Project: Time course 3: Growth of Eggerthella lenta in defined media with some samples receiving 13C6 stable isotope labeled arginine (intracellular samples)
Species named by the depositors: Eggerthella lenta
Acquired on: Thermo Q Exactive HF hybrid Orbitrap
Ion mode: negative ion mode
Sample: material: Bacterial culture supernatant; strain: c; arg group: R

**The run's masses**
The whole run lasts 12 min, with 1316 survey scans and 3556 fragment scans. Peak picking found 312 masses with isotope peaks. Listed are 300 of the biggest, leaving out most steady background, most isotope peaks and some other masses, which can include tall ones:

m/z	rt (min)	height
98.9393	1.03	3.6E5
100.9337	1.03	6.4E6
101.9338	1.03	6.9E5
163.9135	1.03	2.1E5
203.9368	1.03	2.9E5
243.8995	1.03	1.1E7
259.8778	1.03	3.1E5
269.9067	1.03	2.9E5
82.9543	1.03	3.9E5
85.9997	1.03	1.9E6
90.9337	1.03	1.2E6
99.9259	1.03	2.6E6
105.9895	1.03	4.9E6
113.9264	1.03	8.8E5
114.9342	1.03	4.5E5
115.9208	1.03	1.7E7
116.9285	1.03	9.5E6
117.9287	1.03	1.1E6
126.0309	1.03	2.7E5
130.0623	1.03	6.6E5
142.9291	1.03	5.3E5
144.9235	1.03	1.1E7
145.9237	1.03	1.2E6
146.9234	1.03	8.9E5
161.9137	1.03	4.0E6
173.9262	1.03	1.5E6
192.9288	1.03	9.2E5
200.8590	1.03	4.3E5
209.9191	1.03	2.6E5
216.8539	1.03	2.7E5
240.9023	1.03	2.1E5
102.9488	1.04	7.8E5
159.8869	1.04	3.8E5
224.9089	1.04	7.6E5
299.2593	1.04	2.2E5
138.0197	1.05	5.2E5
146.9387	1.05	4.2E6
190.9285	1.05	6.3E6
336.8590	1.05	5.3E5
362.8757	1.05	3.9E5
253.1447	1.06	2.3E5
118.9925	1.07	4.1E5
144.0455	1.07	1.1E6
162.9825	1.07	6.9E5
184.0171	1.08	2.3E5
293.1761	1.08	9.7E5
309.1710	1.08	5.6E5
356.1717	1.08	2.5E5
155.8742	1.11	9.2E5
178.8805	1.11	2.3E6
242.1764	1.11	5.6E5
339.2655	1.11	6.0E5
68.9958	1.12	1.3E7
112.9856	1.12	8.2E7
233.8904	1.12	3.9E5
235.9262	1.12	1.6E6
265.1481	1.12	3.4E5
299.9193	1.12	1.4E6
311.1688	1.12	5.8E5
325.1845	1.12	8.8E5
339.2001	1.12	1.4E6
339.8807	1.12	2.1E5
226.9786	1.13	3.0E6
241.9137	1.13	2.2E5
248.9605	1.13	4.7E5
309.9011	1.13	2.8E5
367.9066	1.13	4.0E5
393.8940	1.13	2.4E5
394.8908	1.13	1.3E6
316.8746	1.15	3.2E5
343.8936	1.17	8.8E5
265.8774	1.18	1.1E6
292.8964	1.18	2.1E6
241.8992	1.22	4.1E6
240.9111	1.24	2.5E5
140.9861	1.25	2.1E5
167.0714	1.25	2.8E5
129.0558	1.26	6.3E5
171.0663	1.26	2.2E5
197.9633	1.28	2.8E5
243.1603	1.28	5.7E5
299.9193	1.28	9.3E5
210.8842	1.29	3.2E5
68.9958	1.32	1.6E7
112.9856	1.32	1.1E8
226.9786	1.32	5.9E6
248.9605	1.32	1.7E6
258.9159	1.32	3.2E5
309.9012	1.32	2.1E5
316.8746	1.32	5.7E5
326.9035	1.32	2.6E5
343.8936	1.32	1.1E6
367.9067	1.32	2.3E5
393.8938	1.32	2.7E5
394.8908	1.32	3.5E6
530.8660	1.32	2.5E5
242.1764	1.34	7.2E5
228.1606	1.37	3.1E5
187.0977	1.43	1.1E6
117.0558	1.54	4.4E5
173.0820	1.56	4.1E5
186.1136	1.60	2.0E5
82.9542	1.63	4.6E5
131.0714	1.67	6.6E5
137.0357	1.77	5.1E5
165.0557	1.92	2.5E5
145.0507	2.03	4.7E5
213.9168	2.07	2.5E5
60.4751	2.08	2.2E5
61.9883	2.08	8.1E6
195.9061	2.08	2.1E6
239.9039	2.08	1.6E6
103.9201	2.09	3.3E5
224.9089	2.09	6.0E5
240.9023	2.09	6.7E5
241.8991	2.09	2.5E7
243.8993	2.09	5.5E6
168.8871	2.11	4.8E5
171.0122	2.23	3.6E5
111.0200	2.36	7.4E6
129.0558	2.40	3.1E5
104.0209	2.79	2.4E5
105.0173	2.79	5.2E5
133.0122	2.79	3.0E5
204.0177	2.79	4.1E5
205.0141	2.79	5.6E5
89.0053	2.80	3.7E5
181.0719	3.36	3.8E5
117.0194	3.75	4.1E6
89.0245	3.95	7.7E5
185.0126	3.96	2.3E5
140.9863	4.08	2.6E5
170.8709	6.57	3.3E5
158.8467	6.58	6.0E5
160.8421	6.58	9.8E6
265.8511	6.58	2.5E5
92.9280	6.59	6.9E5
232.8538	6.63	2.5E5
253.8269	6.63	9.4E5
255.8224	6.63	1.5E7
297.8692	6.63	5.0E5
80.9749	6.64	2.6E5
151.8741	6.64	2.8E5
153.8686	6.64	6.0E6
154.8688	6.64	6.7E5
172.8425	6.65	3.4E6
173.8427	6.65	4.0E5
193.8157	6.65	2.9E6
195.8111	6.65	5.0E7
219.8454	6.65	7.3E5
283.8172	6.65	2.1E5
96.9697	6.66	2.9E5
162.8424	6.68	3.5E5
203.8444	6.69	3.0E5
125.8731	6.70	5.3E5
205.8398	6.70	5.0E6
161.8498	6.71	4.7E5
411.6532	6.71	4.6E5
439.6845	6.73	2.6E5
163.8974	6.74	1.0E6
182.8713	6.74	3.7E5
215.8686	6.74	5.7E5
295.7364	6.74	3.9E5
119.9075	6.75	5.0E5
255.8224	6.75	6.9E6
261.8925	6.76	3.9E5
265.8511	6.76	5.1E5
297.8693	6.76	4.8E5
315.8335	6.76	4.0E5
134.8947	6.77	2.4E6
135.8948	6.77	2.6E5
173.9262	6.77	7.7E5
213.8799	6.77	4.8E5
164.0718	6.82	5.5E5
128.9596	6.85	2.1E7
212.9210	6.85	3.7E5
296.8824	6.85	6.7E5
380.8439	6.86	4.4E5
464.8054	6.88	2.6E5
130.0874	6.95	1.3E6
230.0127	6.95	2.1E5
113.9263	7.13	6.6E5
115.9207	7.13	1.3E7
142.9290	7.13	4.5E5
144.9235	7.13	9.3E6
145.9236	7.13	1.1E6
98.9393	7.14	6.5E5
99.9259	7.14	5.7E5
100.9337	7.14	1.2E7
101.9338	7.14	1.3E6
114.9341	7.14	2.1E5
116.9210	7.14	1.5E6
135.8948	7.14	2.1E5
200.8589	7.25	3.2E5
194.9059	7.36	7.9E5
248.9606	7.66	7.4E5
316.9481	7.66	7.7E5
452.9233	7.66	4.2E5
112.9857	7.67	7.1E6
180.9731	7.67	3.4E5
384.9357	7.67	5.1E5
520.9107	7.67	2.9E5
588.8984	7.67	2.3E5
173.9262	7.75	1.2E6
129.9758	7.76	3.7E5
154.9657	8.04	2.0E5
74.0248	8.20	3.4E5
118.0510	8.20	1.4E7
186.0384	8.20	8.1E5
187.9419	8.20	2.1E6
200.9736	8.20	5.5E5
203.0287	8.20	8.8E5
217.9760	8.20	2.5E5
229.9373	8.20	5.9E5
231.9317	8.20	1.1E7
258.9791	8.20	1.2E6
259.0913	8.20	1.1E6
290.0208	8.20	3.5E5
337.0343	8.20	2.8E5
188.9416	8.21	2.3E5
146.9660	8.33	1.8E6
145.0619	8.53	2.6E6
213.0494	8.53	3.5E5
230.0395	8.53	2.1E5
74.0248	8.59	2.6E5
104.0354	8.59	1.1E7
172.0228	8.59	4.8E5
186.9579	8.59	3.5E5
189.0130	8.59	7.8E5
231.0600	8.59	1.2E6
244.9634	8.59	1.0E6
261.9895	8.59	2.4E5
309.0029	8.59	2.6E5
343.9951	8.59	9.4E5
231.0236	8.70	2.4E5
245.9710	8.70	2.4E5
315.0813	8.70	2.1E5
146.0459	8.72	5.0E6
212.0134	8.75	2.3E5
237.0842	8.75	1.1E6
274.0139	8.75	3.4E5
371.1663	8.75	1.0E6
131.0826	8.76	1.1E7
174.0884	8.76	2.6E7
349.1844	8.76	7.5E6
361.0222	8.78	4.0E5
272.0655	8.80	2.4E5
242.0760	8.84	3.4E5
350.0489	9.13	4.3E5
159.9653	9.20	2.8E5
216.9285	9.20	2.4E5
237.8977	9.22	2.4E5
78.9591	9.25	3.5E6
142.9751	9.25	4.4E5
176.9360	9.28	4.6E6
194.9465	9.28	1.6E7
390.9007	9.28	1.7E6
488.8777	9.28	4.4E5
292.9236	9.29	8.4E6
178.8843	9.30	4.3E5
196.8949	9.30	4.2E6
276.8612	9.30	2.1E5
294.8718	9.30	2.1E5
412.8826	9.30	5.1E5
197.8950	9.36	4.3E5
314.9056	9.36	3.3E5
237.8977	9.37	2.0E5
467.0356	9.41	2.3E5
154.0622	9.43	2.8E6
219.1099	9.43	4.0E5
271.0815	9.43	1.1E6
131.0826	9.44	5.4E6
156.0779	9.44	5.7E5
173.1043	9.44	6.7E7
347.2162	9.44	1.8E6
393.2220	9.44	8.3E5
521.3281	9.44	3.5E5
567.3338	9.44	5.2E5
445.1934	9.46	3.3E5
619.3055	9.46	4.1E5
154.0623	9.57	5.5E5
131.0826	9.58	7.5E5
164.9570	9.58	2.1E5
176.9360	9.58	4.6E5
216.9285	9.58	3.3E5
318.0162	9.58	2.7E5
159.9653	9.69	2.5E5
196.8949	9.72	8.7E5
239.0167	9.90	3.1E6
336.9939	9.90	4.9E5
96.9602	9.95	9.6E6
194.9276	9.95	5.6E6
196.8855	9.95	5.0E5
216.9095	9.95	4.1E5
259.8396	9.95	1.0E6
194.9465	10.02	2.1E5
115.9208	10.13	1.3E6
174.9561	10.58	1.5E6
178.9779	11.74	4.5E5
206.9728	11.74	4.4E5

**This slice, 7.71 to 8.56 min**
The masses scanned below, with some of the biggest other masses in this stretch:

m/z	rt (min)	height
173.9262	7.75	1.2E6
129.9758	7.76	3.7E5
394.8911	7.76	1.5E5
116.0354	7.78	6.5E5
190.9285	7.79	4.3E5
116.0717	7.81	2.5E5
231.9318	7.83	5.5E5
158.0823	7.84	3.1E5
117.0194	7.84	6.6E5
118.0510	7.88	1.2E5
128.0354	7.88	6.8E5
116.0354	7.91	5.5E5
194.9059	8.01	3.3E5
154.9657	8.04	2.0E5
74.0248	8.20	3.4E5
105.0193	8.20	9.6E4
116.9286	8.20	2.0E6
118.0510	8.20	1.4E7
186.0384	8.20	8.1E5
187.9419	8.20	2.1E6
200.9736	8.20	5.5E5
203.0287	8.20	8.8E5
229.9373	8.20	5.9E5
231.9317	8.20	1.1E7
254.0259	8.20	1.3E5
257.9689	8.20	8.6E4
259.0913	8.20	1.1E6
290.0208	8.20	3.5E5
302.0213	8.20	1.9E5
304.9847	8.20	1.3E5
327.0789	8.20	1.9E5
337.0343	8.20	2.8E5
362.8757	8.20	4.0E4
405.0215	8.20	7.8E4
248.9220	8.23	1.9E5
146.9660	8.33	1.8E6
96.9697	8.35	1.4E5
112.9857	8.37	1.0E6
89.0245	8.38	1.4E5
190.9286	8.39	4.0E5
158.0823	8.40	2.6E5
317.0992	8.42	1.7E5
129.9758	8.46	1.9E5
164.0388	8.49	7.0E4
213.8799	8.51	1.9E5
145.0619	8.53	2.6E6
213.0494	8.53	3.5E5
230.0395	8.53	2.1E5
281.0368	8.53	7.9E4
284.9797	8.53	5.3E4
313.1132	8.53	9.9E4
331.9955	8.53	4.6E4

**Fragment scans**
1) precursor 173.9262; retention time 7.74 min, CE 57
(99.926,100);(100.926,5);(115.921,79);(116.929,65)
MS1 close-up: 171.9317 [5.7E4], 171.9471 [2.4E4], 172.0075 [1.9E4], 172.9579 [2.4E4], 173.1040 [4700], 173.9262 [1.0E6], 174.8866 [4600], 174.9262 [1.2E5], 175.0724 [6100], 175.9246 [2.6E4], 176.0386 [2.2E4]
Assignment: Reads as inorganic or metal-containing ion.

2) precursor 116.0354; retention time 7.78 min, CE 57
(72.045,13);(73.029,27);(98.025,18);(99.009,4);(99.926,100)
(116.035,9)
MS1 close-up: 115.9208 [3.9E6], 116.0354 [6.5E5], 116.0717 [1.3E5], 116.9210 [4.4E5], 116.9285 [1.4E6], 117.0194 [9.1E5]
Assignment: Ion formula C4H6NO3-; adduct and structure open. Some main peaks are unassigned, so the spectrum may be mixed. The spectrum may be mixed.

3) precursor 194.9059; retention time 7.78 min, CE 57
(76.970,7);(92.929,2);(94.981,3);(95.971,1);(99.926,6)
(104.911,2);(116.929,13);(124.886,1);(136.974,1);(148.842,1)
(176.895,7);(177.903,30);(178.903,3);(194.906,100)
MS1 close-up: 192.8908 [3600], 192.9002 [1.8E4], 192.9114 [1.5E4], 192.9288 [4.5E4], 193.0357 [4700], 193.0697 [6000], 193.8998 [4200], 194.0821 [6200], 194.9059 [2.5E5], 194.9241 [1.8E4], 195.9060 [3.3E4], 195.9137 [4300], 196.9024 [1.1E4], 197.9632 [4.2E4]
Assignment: Reads as inorganic or metal-containing ion.

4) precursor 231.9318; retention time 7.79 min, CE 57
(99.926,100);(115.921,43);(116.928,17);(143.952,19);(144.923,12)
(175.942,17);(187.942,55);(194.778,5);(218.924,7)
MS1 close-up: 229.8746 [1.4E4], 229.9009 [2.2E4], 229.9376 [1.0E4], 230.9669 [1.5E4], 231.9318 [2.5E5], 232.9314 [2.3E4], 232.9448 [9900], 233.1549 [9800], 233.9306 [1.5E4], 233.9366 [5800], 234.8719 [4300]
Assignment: Reads as inorganic or metal-containing ion.

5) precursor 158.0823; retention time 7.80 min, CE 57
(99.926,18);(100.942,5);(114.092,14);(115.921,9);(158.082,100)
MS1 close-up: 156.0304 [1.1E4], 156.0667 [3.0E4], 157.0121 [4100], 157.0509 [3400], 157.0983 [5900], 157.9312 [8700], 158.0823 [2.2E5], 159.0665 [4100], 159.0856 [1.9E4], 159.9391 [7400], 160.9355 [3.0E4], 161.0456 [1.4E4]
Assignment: Ion formula probably C7H12NO3-.

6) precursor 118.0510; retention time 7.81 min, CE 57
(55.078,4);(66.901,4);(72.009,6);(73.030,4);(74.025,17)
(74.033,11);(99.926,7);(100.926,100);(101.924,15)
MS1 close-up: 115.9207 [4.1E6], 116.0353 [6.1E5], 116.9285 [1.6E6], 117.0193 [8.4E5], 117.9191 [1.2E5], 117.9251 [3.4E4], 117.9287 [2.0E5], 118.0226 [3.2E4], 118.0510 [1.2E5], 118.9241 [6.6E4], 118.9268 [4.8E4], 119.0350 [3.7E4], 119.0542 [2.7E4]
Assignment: No annotation. The spectrum may be mixed.

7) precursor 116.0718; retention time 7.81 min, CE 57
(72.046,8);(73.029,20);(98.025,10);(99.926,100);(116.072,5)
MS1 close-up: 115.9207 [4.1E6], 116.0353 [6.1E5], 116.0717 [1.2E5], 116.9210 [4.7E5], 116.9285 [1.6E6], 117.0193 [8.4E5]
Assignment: C5H10NO2-; most likely C5H11NO2 as [M-H]-. No structure assigned. Some main peaks are unassigned, so the spectrum may be mixed. The spectrum may be mixed.

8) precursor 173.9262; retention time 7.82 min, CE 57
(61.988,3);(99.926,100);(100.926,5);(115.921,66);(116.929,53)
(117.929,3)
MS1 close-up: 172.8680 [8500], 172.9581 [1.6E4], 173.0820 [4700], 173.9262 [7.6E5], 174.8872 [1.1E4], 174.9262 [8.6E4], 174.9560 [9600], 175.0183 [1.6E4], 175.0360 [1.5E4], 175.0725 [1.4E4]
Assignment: Reads as metal adduct ion.

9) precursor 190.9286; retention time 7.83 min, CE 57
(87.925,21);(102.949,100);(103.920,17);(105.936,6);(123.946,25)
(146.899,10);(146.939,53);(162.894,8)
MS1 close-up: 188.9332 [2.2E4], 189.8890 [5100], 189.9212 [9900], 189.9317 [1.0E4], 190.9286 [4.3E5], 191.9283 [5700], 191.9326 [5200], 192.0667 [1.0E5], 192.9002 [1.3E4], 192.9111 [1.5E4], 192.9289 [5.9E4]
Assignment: Reads as inorganic or metal-containing ion.

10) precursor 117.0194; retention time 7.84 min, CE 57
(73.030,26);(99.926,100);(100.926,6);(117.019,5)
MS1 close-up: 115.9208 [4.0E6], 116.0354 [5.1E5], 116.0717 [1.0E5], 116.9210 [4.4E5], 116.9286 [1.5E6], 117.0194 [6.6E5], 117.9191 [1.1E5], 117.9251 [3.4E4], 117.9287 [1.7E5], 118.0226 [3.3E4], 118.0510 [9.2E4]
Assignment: Ion formula C4H5O4-; adduct and structure open. The spectrum may be mixed.

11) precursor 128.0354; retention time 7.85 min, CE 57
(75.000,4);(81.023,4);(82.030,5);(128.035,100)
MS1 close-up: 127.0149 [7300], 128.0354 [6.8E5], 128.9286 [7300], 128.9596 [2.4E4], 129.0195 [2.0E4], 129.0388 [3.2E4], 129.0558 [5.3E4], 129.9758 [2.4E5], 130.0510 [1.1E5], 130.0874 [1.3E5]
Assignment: Ion formula C5H6NO3-; adduct and structure open.

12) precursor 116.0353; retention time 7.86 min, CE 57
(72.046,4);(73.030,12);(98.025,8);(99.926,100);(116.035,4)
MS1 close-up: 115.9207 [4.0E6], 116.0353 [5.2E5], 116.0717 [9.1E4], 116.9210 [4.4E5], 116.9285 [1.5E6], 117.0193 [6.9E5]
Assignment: Ion formula C4H6NO3-; adduct and structure open. Some main peaks are unassigned, so the spectrum may be mixed. The spectrum may be mixed.

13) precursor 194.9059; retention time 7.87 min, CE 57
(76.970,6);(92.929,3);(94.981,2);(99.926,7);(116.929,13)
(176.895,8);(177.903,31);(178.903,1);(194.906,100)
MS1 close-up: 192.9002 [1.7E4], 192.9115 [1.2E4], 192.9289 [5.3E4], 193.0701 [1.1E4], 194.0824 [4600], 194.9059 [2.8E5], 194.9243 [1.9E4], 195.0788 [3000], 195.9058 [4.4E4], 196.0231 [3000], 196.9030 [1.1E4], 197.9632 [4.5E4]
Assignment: Reads as inorganic or metal-containing ion.

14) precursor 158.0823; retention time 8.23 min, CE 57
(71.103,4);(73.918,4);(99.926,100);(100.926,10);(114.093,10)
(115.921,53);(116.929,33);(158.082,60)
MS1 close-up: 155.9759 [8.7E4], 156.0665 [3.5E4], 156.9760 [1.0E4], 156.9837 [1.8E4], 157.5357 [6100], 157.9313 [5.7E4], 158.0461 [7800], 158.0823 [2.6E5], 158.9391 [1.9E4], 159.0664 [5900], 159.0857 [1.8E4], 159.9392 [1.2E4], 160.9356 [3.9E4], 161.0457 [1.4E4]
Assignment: Reads as inorganic or metal-containing ion.

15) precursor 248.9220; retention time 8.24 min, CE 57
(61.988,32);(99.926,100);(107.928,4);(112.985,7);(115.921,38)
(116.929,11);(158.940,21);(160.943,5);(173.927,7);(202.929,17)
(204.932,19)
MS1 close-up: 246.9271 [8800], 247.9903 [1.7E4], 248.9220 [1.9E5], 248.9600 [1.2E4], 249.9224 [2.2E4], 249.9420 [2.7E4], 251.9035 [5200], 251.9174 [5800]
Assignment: Reads as inorganic or metal-containing ion.

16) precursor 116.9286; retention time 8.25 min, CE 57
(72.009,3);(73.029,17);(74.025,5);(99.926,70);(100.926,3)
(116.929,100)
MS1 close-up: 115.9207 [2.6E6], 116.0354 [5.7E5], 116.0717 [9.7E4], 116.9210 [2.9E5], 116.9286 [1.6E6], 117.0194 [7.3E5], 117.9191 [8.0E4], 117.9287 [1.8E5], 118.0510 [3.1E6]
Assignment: Not annotated.

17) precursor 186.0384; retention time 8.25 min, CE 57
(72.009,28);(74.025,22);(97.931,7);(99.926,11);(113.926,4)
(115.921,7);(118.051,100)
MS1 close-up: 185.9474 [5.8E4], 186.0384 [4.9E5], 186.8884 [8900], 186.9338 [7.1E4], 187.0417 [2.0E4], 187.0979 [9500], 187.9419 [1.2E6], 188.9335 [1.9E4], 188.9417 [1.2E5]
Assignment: [M-H+HCOONa]- of C4H9NO3, probably threonine, CC(O)C(N)C(=O)O. Another ion of the same compound would help confirm this.
Peak formulas, by exact mass: 72.009 C2H2NO2-; 74.025 C2H4NO2- glycinate; 118.051 C4H8NO3-

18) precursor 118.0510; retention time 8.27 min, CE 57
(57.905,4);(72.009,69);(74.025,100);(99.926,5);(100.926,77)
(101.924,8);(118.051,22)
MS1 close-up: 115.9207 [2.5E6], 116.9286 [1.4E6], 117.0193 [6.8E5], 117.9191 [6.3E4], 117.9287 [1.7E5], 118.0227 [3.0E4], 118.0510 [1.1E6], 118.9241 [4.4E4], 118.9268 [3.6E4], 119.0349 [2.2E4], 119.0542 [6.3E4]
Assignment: Comes out with scan 17, and together they fit one molecule, C4H9NO3, as [M-H+HCOONa]- there and [M-H]- here. [M-H]- of C4H9NO3, probably threonine, CC(O)C(N)C(=O)O.
Structure candidates for C4H9NO3 [M-H]-, most likely first: threonine, CC(O)C(N)C(=O)O: 0.90; 2,3-dihydroxybutanamide, CC(O)C(O)C(N)=O: 0.04; none of these: 0.06
Peak formulas, by exact mass: 72.009 C2H2NO2-; 74.025 C2H4NO2- glycinate; 118.051 C4H8NO3- (precursor)

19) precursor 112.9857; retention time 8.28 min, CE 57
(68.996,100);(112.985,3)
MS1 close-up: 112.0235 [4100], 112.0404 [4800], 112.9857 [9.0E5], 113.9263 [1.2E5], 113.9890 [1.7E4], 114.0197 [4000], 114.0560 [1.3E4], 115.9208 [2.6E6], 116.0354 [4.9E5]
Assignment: Tentatively Trifluoroacetic acid, O=C(O)C(F)(F)F (C2HF3O2, [M-H]-). Likely class: Carboxylic acids and derivatives. A better scan would help confirm this.
Structure candidates for C2HF3O2 [M-H]-, most likely first: Trifluoroacetic acid, O=C(O)C(F)(F)F: 0.59; 2,2-difluoro-2-hydroxyacetyl fluoride, O=C(F)C(O)(F)F: 0.06; 3,3,4-trifluorodioxetane, FC1OOC1(F)F: 0.04; none of these: 0.31
Peak formulas, by exact mass: 68.996 CF3-; 112.985 C2F3O2- (precursor)

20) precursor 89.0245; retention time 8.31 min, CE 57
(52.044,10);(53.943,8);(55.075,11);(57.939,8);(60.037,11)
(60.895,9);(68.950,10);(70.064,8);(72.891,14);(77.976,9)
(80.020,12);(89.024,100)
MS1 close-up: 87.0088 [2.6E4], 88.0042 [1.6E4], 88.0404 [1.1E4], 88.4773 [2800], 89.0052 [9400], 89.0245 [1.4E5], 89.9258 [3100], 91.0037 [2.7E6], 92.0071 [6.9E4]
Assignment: Ion formula probably C3H5O3-.

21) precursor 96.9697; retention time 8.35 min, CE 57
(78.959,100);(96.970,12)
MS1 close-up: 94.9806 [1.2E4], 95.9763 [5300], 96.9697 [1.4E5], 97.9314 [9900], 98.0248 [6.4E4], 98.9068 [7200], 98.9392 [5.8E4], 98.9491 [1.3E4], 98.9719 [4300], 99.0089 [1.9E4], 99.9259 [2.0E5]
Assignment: Reads as inorganic or metal-containing ion.

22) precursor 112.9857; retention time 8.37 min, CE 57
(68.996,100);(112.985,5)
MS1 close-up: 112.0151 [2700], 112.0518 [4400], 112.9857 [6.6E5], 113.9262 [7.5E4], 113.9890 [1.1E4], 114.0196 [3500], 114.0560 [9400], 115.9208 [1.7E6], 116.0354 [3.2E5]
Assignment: Tentatively Trifluoroacetic acid, O=C(O)C(F)(F)F (C2HF3O2, [M-H]-).
Structure candidates for C2HF3O2 [M-H]-, most likely first: Trifluoroacetic acid, O=C(O)C(F)(F)F: 0.65; 2,2-difluoro-2-hydroxyacetyl fluoride, O=C(F)C(O)(F)F: 0.07; difluoromethyl carbonofluoridate, O=C(F)OC(F)F: 0.05; none of these: 0.23
Peak formulas, by exact mass: 68.996 CF3-; 112.985 C2F3O2- (precursor)

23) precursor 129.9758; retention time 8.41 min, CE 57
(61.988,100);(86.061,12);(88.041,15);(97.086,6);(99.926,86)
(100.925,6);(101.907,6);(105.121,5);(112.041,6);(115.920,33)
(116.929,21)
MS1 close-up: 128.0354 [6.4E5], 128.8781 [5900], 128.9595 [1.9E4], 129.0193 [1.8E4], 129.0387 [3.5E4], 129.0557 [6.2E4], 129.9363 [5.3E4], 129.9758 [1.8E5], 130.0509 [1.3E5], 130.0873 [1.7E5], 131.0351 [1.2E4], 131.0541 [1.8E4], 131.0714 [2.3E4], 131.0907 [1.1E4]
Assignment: Unassigned. The spectrum may be mixed.

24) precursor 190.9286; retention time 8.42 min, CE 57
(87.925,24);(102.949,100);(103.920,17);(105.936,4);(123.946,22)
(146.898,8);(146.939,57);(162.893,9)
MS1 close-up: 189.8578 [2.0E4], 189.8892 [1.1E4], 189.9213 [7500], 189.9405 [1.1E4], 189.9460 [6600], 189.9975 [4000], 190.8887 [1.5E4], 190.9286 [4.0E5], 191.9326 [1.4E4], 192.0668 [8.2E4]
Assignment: Reads as inorganic or metal-containing ion.

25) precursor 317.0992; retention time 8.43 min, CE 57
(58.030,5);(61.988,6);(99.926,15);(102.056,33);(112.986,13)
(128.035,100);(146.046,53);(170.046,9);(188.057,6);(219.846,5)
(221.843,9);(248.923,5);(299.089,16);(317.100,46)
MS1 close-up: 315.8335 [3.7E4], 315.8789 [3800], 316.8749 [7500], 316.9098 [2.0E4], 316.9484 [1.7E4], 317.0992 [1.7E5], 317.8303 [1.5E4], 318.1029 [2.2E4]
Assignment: C12H17N2O8-; most likely C12H18N2O8 as [M-H]-. No structure assigned. Likely class: Carboxylic acids and derivatives.
Structure candidates for C12H18N2O8 [M-H]-, most likely first: CC(=O)NC(CCC(=O)NC(CCC(=O)O)C(=O)O)C(=O)O (in silico): 0.14; CC(=O)NC(CCC(=O)O)C(=O)NC(CCC(=O)O)C(=O)O: 0.09; none of these: 0.77
Peak formulas, by exact mass: 58.030 C2H4NO-; 102.056 C4H8NO2-; 128.035 C5H6NO3-; 146.046 C5H8NO4-; 170.046 C7H8NO4-; 188.057 C7H10NO5-; 299.089 C12H15N2O7-; 317.100 C12H17N2O8- (precursor)

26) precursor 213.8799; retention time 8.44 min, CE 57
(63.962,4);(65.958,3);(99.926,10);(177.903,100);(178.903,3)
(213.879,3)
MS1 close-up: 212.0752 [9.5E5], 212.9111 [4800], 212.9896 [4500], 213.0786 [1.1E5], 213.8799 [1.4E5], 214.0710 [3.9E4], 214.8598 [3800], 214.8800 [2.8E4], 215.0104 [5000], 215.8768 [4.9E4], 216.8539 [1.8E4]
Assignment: Reads as inorganic or metal-containing ion.

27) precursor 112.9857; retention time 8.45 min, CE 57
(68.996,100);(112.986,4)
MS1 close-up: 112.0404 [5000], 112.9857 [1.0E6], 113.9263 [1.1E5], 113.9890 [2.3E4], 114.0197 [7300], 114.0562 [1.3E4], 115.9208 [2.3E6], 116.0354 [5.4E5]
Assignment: [M-H]- of C2HF3O2, probably Trifluoroacetic acid, O=C(O)C(F)(F)F. Likely class: Carboxylic acids and derivatives. A better scan would help confirm this.
Structure candidates for C2HF3O2 [M-H]-, most likely first: Trifluoroacetic acid, O=C(O)C(F)(F)F: 0.72; none of these: 0.28
Peak formulas, by exact mass: 68.996 CF3-; 112.986 C2F3O2- (precursor)

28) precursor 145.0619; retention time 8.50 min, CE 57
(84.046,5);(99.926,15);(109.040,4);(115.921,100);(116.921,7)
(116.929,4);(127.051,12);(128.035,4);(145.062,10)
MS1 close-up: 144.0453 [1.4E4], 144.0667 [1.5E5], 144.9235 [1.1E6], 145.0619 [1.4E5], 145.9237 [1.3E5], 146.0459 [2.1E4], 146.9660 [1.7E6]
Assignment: Ion formula C5H9N2O3-; adduct and structure open. Some main peaks are unassigned, so the spectrum may be mixed. The spectrum may be mixed.

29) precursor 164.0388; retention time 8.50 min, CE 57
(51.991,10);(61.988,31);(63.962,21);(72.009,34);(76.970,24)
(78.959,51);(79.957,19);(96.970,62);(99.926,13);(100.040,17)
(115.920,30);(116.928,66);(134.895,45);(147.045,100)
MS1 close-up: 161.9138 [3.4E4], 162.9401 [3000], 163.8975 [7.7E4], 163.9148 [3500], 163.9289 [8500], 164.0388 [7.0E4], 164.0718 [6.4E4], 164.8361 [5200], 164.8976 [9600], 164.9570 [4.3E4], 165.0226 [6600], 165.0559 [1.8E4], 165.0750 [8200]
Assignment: Ion formula C5H10NO3S-; adduct and structure open. Some main peaks are unassigned, so the spectrum may be mixed. The spectrum may be mixed.

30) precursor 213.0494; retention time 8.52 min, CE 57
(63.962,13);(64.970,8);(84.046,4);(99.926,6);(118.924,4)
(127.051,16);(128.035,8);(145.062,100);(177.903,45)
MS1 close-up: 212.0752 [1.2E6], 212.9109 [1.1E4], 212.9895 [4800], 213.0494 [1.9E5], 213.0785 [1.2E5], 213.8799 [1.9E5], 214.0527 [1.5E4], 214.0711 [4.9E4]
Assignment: Appears at about the same time as scan 28, and together they fit one molecule, C5H10N2O3, as [M-H]- there and [M-H+HCOONa]- here. [M-H+HCOONa]- of C5H10N2O3, probably Glutamine, NC(=O)CCC(N)C(=O)O. Likely class: Carboxylic acids and derivatives. Another ion of the same compound would help confirm this.
Peak formulas, by exact mass: 127.051 C5H7N2O2- from *C(=O)C(N)CCC(N)=O; 128.035 C5H6NO3-; 145.062 C5H9N2O3-

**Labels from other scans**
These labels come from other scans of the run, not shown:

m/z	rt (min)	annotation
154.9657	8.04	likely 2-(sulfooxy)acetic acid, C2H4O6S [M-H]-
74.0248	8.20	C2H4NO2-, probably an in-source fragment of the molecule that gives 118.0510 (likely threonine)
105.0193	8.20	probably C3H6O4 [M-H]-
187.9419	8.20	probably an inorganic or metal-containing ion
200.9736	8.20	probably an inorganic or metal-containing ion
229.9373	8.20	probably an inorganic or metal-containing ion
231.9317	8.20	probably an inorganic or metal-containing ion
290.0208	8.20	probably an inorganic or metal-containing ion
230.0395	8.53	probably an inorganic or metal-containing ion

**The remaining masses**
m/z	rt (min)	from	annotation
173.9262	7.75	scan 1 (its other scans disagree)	probably an inorganic or metal-containing ion
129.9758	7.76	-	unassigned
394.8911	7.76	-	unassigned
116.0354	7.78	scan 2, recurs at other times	probably C4H6NO3- (the spectrum may be mixed) (perhaps background, or a peak's tail)
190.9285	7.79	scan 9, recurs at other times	probably an inorganic or metal-containing ion (perhaps background, or a peak's tail)
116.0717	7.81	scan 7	probably C5H11NO2 [M-H]- (the spectrum may be mixed)
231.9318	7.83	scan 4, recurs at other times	probably an inorganic or metal-containing ion (perhaps background, or a peak's tail)
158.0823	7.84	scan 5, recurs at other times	tentatively C7H12NO3- (perhaps background, or a peak's tail)
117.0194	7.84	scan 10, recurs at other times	probably C4H5O4- (the spectrum may be mixed) (perhaps background, or a peak's tail)
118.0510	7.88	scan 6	unassigned
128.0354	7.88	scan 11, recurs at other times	probably C5H6NO3- (perhaps background, or a peak's tail)
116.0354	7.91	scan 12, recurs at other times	probably C4H6NO3- (the spectrum may be mixed) (perhaps background, or a peak's tail)
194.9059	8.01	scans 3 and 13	probably an inorganic or metal-containing ion
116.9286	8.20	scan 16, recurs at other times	unassigned (perhaps background, or a peak's tail)
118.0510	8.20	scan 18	likely threonine, C4H9NO3 [M-H]-
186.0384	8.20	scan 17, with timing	probably [M-H+HCOONa]- of the molecule that gives 118.0510 (likely threonine)
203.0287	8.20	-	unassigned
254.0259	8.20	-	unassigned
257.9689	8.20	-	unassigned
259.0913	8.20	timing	probably [2M+Na-2H]- of the molecule that gives 118.0510 (likely threonine)
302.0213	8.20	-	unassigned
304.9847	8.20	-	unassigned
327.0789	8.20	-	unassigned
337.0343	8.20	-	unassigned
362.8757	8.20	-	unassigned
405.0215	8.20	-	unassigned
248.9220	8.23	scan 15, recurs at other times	probably an inorganic or metal-containing ion (perhaps background, or a peak's tail)
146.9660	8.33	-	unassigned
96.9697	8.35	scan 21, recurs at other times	probably an inorganic or metal-containing ion (perhaps background, or a peak's tail)
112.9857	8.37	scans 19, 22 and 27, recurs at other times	likely Trifluoroacetic acid, C2HF3O2 [M-H]-, usually a lab contaminant (perhaps background, or a peak's tail)
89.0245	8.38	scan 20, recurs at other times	tentatively C3H5O3- (perhaps background, or a peak's tail)
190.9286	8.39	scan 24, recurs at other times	probably an inorganic or metal-containing ion (perhaps background, or a peak's tail)
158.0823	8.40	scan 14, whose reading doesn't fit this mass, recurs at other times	unassigned (perhaps background, or a peak's tail)
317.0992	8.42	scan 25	probably C12H18N2O8 [M-H]-
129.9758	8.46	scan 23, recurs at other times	unassigned (perhaps background, or a peak's tail)
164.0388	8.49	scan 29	probably C5H10NO3S- (the spectrum may be mixed)
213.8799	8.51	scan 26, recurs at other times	probably an inorganic or metal-containing ion (perhaps background, or a peak's tail)
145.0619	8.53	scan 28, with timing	probably [M-H]- of the molecule that gives 213.0494 (likely Glutamine)
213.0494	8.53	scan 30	likely Glutamine, C5H10N2O3 [M-H+HCOONa]-
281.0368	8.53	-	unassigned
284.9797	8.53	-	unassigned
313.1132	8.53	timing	probably [2M+Na-2H]- of the molecule that gives 213.0494 (likely Glutamine)
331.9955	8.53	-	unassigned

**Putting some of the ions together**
- At 8.20 min, 4 masses probably come from one molecule, likely threonine (C4H9NO3): 118.0510 [M-H]-, 186.0384 [M-H+HCOONa]-, 259.0913 [2M+Na-2H]- and 74.0248 fragment.
- At 8.53 min, 3 masses probably come from one molecule, likely Glutamine (C5H10N2O3): 213.0494 [M-H+HCOONa]-, 145.0619 [M-H]- and 313.1132 [2M+Na-2H]-.